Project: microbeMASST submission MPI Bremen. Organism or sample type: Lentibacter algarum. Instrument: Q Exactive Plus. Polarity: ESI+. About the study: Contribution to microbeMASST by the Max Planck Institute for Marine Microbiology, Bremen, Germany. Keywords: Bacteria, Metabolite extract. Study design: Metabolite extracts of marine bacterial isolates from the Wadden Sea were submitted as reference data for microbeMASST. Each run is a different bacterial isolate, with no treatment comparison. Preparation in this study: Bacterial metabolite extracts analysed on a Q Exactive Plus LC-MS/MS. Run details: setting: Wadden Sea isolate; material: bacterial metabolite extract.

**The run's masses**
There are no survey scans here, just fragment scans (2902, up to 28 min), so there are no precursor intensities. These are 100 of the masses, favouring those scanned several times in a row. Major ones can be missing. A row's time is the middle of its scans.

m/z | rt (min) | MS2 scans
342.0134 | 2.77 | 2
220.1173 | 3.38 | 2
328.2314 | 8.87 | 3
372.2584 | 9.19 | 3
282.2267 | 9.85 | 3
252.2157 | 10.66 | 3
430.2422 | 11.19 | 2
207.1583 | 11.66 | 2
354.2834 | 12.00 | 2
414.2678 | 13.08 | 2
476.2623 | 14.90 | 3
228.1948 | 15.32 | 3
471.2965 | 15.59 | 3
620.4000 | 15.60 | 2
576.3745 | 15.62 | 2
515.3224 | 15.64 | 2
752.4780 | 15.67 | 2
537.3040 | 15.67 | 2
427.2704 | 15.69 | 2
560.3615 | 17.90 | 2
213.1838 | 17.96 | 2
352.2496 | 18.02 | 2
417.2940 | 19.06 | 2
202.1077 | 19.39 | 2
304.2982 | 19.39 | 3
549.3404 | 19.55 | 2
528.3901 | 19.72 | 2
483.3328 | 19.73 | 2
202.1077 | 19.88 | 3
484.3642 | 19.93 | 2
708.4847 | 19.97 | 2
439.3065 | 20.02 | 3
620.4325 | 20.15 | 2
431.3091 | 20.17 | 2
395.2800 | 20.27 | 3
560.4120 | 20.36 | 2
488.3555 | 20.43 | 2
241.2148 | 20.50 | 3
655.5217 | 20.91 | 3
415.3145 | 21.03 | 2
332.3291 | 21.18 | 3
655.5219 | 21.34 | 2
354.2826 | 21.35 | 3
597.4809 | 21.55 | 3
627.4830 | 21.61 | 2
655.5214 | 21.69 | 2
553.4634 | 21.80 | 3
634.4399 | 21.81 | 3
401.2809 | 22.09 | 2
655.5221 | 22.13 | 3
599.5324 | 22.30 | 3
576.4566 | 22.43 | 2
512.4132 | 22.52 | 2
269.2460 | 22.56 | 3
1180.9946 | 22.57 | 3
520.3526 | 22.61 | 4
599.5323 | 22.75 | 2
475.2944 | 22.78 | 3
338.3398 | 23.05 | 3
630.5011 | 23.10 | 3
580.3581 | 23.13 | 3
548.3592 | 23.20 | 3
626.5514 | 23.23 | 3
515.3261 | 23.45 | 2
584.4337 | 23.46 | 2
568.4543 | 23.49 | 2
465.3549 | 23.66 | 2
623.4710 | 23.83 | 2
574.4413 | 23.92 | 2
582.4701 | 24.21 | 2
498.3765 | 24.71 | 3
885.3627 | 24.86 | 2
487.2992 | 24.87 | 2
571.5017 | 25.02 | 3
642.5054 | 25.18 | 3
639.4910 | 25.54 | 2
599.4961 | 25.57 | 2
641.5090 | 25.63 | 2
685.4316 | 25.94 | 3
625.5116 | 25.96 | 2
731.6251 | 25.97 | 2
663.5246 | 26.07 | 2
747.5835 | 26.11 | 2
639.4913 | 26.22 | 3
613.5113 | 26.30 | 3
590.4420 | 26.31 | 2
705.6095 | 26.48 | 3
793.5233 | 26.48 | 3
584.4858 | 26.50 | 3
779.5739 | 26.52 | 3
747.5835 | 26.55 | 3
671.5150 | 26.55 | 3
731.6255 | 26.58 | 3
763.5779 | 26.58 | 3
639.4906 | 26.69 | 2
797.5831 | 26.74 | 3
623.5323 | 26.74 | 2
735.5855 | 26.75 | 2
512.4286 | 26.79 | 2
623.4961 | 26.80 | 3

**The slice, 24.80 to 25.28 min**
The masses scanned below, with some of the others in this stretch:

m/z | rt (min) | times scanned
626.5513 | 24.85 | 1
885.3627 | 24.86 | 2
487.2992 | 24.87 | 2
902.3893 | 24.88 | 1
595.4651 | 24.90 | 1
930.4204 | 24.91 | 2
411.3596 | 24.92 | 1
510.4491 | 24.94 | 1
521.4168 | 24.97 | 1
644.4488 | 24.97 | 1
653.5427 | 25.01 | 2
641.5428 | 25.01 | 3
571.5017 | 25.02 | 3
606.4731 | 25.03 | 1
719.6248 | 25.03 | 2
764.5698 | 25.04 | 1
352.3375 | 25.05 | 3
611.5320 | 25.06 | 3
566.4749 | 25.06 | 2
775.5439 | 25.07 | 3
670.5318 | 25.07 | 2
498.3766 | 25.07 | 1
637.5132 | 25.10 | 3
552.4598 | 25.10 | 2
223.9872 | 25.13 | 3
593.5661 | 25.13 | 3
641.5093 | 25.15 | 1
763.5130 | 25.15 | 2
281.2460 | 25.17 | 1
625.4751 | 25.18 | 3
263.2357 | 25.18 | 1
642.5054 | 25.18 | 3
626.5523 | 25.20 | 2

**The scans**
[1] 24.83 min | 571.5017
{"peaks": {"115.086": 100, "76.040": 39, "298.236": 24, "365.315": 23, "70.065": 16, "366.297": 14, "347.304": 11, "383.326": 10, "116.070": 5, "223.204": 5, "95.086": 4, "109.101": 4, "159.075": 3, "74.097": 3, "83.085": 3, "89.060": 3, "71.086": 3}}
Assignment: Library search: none. Candidate ion formulas, none certain: C33H67N2O5+ 0.44. By mass alone: 115.086 C5H11N2O+, 76.040 C2H6NO2+, 70.065 C4H8N+. Often a marker: 70.065 (proline immonium); isomers are possible.

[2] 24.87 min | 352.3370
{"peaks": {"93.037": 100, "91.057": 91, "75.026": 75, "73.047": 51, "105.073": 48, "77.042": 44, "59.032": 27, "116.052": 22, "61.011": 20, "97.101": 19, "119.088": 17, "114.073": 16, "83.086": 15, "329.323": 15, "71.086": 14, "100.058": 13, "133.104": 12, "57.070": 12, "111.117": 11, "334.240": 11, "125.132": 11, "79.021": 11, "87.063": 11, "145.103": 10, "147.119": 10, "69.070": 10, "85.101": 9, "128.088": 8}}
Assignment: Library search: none. No formula scored well. By mass alone: 111.117 C8H15+, 97.101 C7H13+, 83.086 C6H11+, 71.086 C5H11+, 57.070 C4H9+.

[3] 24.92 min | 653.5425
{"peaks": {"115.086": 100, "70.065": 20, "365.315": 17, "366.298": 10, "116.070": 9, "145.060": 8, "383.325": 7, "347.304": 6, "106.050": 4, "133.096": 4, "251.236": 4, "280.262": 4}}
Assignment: C38H73N2O6+; most likely C38H72N2O6 as [M+H]+. No structure assigned.
Structure candidates for C38H72N2O6 [M+H]+, most likely first:
  CC(C)CCCCCCCCCCCC(CC(=O)NC(CCCN)C(=O)O)OC(=O)CC(=O)CCCCCCCCCCC(C)C (in silico) (0.15)
  not listed (0.85)

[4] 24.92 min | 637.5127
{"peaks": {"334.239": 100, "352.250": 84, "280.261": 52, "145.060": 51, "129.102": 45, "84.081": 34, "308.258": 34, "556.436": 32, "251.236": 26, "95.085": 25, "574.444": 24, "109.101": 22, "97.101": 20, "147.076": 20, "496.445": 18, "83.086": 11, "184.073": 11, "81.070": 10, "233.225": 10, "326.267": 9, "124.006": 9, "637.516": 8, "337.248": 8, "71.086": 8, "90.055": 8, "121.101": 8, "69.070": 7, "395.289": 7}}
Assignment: C37H69N2O6+; most likely C37H68N2O6 as [M+H]+. No structure assigned. A better scan would help confirm this.

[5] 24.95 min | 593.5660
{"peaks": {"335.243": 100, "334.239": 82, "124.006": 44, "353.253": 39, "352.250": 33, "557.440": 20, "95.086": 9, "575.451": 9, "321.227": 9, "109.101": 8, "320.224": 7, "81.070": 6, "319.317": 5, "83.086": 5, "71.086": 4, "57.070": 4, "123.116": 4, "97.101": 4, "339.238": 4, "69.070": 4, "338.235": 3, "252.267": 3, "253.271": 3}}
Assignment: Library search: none. No formula scored well. By mass alone: 109.101 C8H13+, 95.086 C7H11+, 83.086 C6H11+, 81.070 C6H9+.

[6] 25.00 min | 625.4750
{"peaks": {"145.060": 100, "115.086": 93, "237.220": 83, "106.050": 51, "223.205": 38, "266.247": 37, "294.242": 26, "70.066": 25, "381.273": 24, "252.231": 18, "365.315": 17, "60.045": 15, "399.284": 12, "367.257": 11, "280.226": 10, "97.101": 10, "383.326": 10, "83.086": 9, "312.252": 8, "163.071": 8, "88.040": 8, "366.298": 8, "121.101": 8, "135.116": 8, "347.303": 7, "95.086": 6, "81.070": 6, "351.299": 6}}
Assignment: [M+H]+ of C35H64N2O7; a weak lead is CCCCC=CCCCCCCCC(=O)OC(CCCCCCCC)CCCCCCC(=O)NCC(=O)NC(CO)C(=O)O or something close to it. Likely class: Carboxylic acids and derivatives.
Structure candidates for C35H64N2O7 [M+H]+, most likely first:
  CCCCC=CCCCCCCCC(=O)OC(CCCCCCCC)CCCCCCC(=O)NCC(=O)NC(CO)C(=O)O (0.15)
  CCCCCC=CCCCCCCCC(=O)OC(CCCCCCC)CCCCCCC(=O)NCC(=O)NC(CO)C(=O)O (0.04)
  CC(C)CCCCCCCC=CCCC(=O)OC(CCCCCCCCCC(C)C)CC(=O)NCC(=O)NC(CO)C(=O)O (in silico) (0.03)
  not listed (0.78)

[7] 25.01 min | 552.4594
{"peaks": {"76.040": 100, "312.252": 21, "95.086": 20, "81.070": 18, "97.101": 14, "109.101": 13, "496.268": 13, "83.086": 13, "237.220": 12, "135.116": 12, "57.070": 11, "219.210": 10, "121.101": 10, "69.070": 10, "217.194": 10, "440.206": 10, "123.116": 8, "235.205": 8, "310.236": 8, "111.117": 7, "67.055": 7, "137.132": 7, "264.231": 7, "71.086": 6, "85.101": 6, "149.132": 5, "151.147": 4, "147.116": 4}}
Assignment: C33H62NO5+; most likely C33H61NO5 as [M+H]+. No structure assigned.
Structure candidates for C33H61NO5 [M+H]+, most likely first:
  CC(C)CCCCCCCC=CCCC(=O)OC(CCCCCCCCCCC(C)C)CC(=O)NCC(=O)O (0.18)
  2-[8-[(Z)-pentadec-9-enoyl]oxyhexadecanoylamino]acetic acid, CCCCCC=CCCCCCCCC(=O)OC(CCCCCCCC)CCCCCCC(=O)NCC(=O)O (0.06)
  2-[8-[(Z)-hexadec-9-enoyl]oxypentadecanoylamino]acetic acid, CCCCCCC=CCCCCCCCC(=O)OC(CCCCCCC)CCCCCCC(=O)NCC(=O)O (0.03)
  not listed (0.73)

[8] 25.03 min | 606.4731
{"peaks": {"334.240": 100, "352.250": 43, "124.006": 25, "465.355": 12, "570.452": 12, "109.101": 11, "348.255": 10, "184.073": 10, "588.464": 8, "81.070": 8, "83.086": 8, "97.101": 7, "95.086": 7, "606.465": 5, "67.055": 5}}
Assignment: Peaks explained: 352.250 C17H38NO4S+, 334.240 C17H36NO3S+, 124.006 C2H6NO3S+. C33H68NO6S+; most likely C33H67NO6S as [M+H]+. No structure assigned.
Structure candidates for C33H67NO6S [M+H]+, most likely first:
  CC(C)CCCCCCCCCCCC(O)C(=O)NC(CS(=O)(=O)O)C(O)CCCCCCCCCCCC(C)C (in silico) (0.07)
  CCCCCCCCCCCCCCC(O)C(=O)NC(CS(=O)(=O)O)C(O)CCCCCCCCCCCCCC (0.04)
  not listed (0.89)

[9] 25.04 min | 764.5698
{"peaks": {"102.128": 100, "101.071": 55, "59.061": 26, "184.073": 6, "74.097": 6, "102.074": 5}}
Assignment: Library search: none. No formula scored well. By mass alone: 102.128 C6H16N+, 101.071 C4H9N2O+, 74.097 C4H12N+, 59.061 C2H7N2+.

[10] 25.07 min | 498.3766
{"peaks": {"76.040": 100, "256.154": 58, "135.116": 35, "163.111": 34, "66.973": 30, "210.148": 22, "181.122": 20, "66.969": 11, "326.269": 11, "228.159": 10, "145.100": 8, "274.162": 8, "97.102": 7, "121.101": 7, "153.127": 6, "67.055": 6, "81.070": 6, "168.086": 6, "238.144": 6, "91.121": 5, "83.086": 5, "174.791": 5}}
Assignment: C28H52NO6+; most likely C28H51NO6 as [M+H]+. No structure assigned.

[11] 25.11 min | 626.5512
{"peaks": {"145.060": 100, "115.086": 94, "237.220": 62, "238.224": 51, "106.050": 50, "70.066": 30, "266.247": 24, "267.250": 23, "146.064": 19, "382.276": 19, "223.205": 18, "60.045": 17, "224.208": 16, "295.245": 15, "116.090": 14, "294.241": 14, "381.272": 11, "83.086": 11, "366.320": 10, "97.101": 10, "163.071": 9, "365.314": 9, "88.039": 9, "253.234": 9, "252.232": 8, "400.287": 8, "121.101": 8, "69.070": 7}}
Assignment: [M+H]+ of C37H72N2O5; a weak lead is 5-amino-2-(9-tridecanoyloxynonadecanoylamino)pentanoic acid, CCCCCCCCCCCCC(=O)OC(CCCCCCCCCC)CCCCCCCC(=O)NC(CCCN)C(=O)O or something close to it. The selected precursor is its M+1 isotope peak.

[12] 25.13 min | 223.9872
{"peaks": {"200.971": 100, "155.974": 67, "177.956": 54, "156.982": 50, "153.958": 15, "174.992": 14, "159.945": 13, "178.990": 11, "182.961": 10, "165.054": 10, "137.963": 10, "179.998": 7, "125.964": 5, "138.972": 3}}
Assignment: Likely inorganic or metal-containing ion.

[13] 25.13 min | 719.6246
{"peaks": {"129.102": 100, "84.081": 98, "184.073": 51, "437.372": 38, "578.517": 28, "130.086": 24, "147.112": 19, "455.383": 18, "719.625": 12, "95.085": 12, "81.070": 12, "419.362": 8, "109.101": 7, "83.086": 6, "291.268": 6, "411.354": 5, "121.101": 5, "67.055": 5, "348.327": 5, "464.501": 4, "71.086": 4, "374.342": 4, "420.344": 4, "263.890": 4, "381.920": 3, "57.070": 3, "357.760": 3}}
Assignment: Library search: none. No formula scored well. By mass alone: 147.112 C6H15N2O2+, 109.101 C8H13+, 95.085 C7H11+, 84.081 C5H10N+, 81.070 C6H9+. Often a marker: 84.081 (lysine or pipecolate immonium); isomers are possible.

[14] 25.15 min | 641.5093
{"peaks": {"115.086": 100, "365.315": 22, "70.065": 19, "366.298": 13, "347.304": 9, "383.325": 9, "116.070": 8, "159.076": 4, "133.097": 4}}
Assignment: [M+H]+ of C36H68N2O7; a weak lead is Topostin D (D640), CCCCCCCCCCCCCC(CC(=O)NCC(=O)NC(CO)C(=O)O)OC(=O)CCCCCCCCCCCC(C)C or something close to it.

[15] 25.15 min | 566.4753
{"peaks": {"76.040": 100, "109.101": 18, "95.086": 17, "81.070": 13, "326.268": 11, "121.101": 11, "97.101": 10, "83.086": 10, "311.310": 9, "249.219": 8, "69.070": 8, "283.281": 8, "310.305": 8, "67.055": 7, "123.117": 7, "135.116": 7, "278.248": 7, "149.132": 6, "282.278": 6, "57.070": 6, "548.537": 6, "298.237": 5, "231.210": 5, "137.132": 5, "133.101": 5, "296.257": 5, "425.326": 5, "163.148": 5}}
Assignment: C34H64NO5+; most likely C34H63NO5 as [M+H]+. No structure assigned.
Structure candidates for C34H63NO5 [M+H]+, most likely first:
  CCCCCCCC=CC(CCCCCCC(=O)NCC(=O)O)OC(=O)CCCCCCCCCCCCCC (0.20)
  2-[8-[(Z)-hexadec-9-enoyl]oxyhexadecanoylamino]acetic acid, CCCCCCC=CCCCCCCCC(=O)OC(CCCCCCCC)CCCCCCC(=O)NCC(=O)O (0.05)
  CCCCCCCC=CCCCCCCCC(=O)OC(CCCCCCC)CCCCCCC(=O)NCC(=O)O (0.05)
  CCCCCC=CCCCCCCCC(=O)OC(CCCCCCCC)CCCCCCCC(=O)NCC(=O)O (0.03)
  not listed (0.67)

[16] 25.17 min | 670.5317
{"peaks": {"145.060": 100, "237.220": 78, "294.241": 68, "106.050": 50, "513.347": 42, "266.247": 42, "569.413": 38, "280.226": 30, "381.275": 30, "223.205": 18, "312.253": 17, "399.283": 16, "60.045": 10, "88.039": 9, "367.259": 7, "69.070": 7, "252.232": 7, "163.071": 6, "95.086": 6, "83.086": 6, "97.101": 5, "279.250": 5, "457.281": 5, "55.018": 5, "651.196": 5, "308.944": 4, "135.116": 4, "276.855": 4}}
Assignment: [M+NH4]+ of C37H68N2O7; a weak lead is CCCCCCCCC=CCCCCCCCCCC(=O)OC(CCCCC)CCCCCC(=O)NCC(=O)NC(CO)C(=O)O or something close to it.

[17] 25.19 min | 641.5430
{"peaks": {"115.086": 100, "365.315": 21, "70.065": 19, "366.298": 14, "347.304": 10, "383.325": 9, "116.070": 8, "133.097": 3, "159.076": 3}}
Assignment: C37H73N2O6+; most likely C37H72N2O6 as [M+H]+. No structure assigned. Likely class: Carboxylic acids and derivatives.
Structure candidates for C37H72N2O6 [M+H]+, most likely first:
  CC(C)CCCCCCCCCCCC(CC(=O)NC(CCCN)C(=O)O)OC(=O)CC(O)CCCCCCCCCC(C)C (in silico) (0.12)
  CC(C)CCCCCCCCCCCC(O)CC(=O)NC(CCCN)C(=O)OC(CCCCCCCCCC(C)C)CC(=O)O (in silico) (0.04)
  not listed (0.84)

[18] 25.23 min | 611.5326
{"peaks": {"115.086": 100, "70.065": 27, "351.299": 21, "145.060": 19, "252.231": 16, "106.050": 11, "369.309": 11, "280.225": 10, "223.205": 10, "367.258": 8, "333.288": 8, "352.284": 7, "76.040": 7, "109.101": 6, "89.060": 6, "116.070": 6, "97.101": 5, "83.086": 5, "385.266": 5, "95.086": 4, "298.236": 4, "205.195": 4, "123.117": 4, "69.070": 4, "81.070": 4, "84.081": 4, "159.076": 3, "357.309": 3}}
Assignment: Fragment formulas: 351.299 C21H39N2O2+, 145.060 C5H9N2O3+, 115.086 C5H11N2O+, 70.065 C4H8N+. [M+H]+ of C36H70N2O5; a weak lead is 5-amino-2-(9-undecanoyloxyicosanoylamino)pentanoic acid, CCCCCCCCCCCC(CCCCCCCC(=O)NC(CCCN)C(=O)O)OC(=O)CCCCCCCCCC or something close to it.

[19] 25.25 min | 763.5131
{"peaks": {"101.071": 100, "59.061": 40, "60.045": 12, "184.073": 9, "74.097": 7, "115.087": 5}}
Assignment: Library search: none. No formula scored well. By mass alone: 101.071 C4H9N2O+, 74.097 C4H12N+, 60.045 C2H6NO+, 59.061 C2H7N2+.

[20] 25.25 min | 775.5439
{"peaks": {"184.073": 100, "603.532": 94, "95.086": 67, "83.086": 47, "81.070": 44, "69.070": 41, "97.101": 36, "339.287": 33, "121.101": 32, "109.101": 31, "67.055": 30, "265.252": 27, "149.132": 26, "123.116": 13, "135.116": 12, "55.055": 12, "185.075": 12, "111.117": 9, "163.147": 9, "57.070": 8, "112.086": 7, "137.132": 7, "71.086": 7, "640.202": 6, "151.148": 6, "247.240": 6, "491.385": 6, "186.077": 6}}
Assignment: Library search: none. No formula scored well. By mass alone: 97.101 C7H13+, 95.086 C7H11+, 83.086 C6H11+, 81.070 C6H9+, 69.070 C5H9+.

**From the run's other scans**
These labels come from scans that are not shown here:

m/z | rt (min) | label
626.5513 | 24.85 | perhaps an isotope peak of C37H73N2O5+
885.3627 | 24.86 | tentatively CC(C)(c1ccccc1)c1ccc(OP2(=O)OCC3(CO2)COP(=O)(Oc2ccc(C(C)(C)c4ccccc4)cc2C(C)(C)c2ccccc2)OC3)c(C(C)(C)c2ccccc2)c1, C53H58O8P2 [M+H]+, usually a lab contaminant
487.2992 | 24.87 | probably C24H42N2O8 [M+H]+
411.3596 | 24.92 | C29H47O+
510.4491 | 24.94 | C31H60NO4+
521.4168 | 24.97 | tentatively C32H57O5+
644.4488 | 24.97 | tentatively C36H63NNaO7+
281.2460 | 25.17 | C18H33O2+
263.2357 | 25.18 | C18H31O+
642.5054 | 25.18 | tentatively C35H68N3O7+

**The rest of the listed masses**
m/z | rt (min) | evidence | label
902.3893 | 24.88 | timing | probably [M+NH4]+ of the molecule that gives 885.3627 (C53H58O8P2), usually a lab contaminant
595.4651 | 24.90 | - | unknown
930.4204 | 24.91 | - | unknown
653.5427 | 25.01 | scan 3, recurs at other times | probably C38H72N2O6 [M+H]+ (perhaps background, or a peak's tail)
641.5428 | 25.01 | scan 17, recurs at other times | probably C37H72N2O6 [M+H]+ (perhaps background, or a peak's tail)
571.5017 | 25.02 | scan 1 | unknown
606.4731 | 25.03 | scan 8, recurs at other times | probably C33H67NO6S [M+H]+ (perhaps background, or a peak's tail)
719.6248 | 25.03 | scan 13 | unknown
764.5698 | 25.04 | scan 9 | unknown
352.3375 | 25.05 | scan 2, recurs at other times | unknown (perhaps background, or a peak's tail)
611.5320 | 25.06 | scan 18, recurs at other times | tentatively 5-amino-2-(9-undecanoyloxyicosanoylamino)pentanoic acid or an isomer, C36H70N2O5 [M+H]+ (perhaps background, or a peak's tail)
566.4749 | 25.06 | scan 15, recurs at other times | probably C34H63NO5 [M+H]+ (perhaps background, or a peak's tail)
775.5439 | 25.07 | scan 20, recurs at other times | unknown (perhaps background, or a peak's tail)
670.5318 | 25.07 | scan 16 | tentatively CCCCCCCCC=CCCCCCCCCCC(=O)OC(CCCCC)CCCCCC(=O)NCC(=O)NC(CO)C(=O)O or an isomer, C37H68N2O7 [M+NH4]+
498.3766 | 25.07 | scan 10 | probably C28H51NO6 [M+H]+
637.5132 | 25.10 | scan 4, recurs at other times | probably C37H68N2O6 [M+H]+ (perhaps background, or a peak's tail)
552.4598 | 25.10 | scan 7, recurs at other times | probably C33H61NO5 [M+H]+ (perhaps background, or a peak's tail)
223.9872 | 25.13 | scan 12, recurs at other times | probably an inorganic or metal-containing ion (perhaps background, or a peak's tail)
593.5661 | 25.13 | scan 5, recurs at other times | unknown (perhaps background, or a peak's tail)
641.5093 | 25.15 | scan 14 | tentatively Topostin D (D640) or an isomer, C36H68N2O7 [M+H]+
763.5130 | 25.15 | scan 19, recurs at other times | unknown (perhaps background, or a peak's tail)
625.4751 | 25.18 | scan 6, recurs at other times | tentatively CCCCC=CCCCCCCCC(=O)OC(CCCCCCCC)CCCCCCC(=O)NCC(=O)NC(CO)C(=O)O or an isomer, C35H64N2O7 [M+H]+ (perhaps background, or a peak's tail)
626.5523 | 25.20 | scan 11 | perhaps an isotope peak of C37H73N2O5+

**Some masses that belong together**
- At 24.86 min, 2 masses probably come from one molecule, tentatively CC(C)(c1ccccc1)c1ccc(OP2(=O)OCC3(CO2)COP(=O)(Oc2ccc(C(C)(C)c4ccccc4)cc2C(C)(C)c2ccccc2)OC3)c(C(C)(C)c2ccccc2)c1 (C53H58O8P2), usually a lab contaminant: 885.3627 [M+H]+ and 902.3893 [M+NH4]+.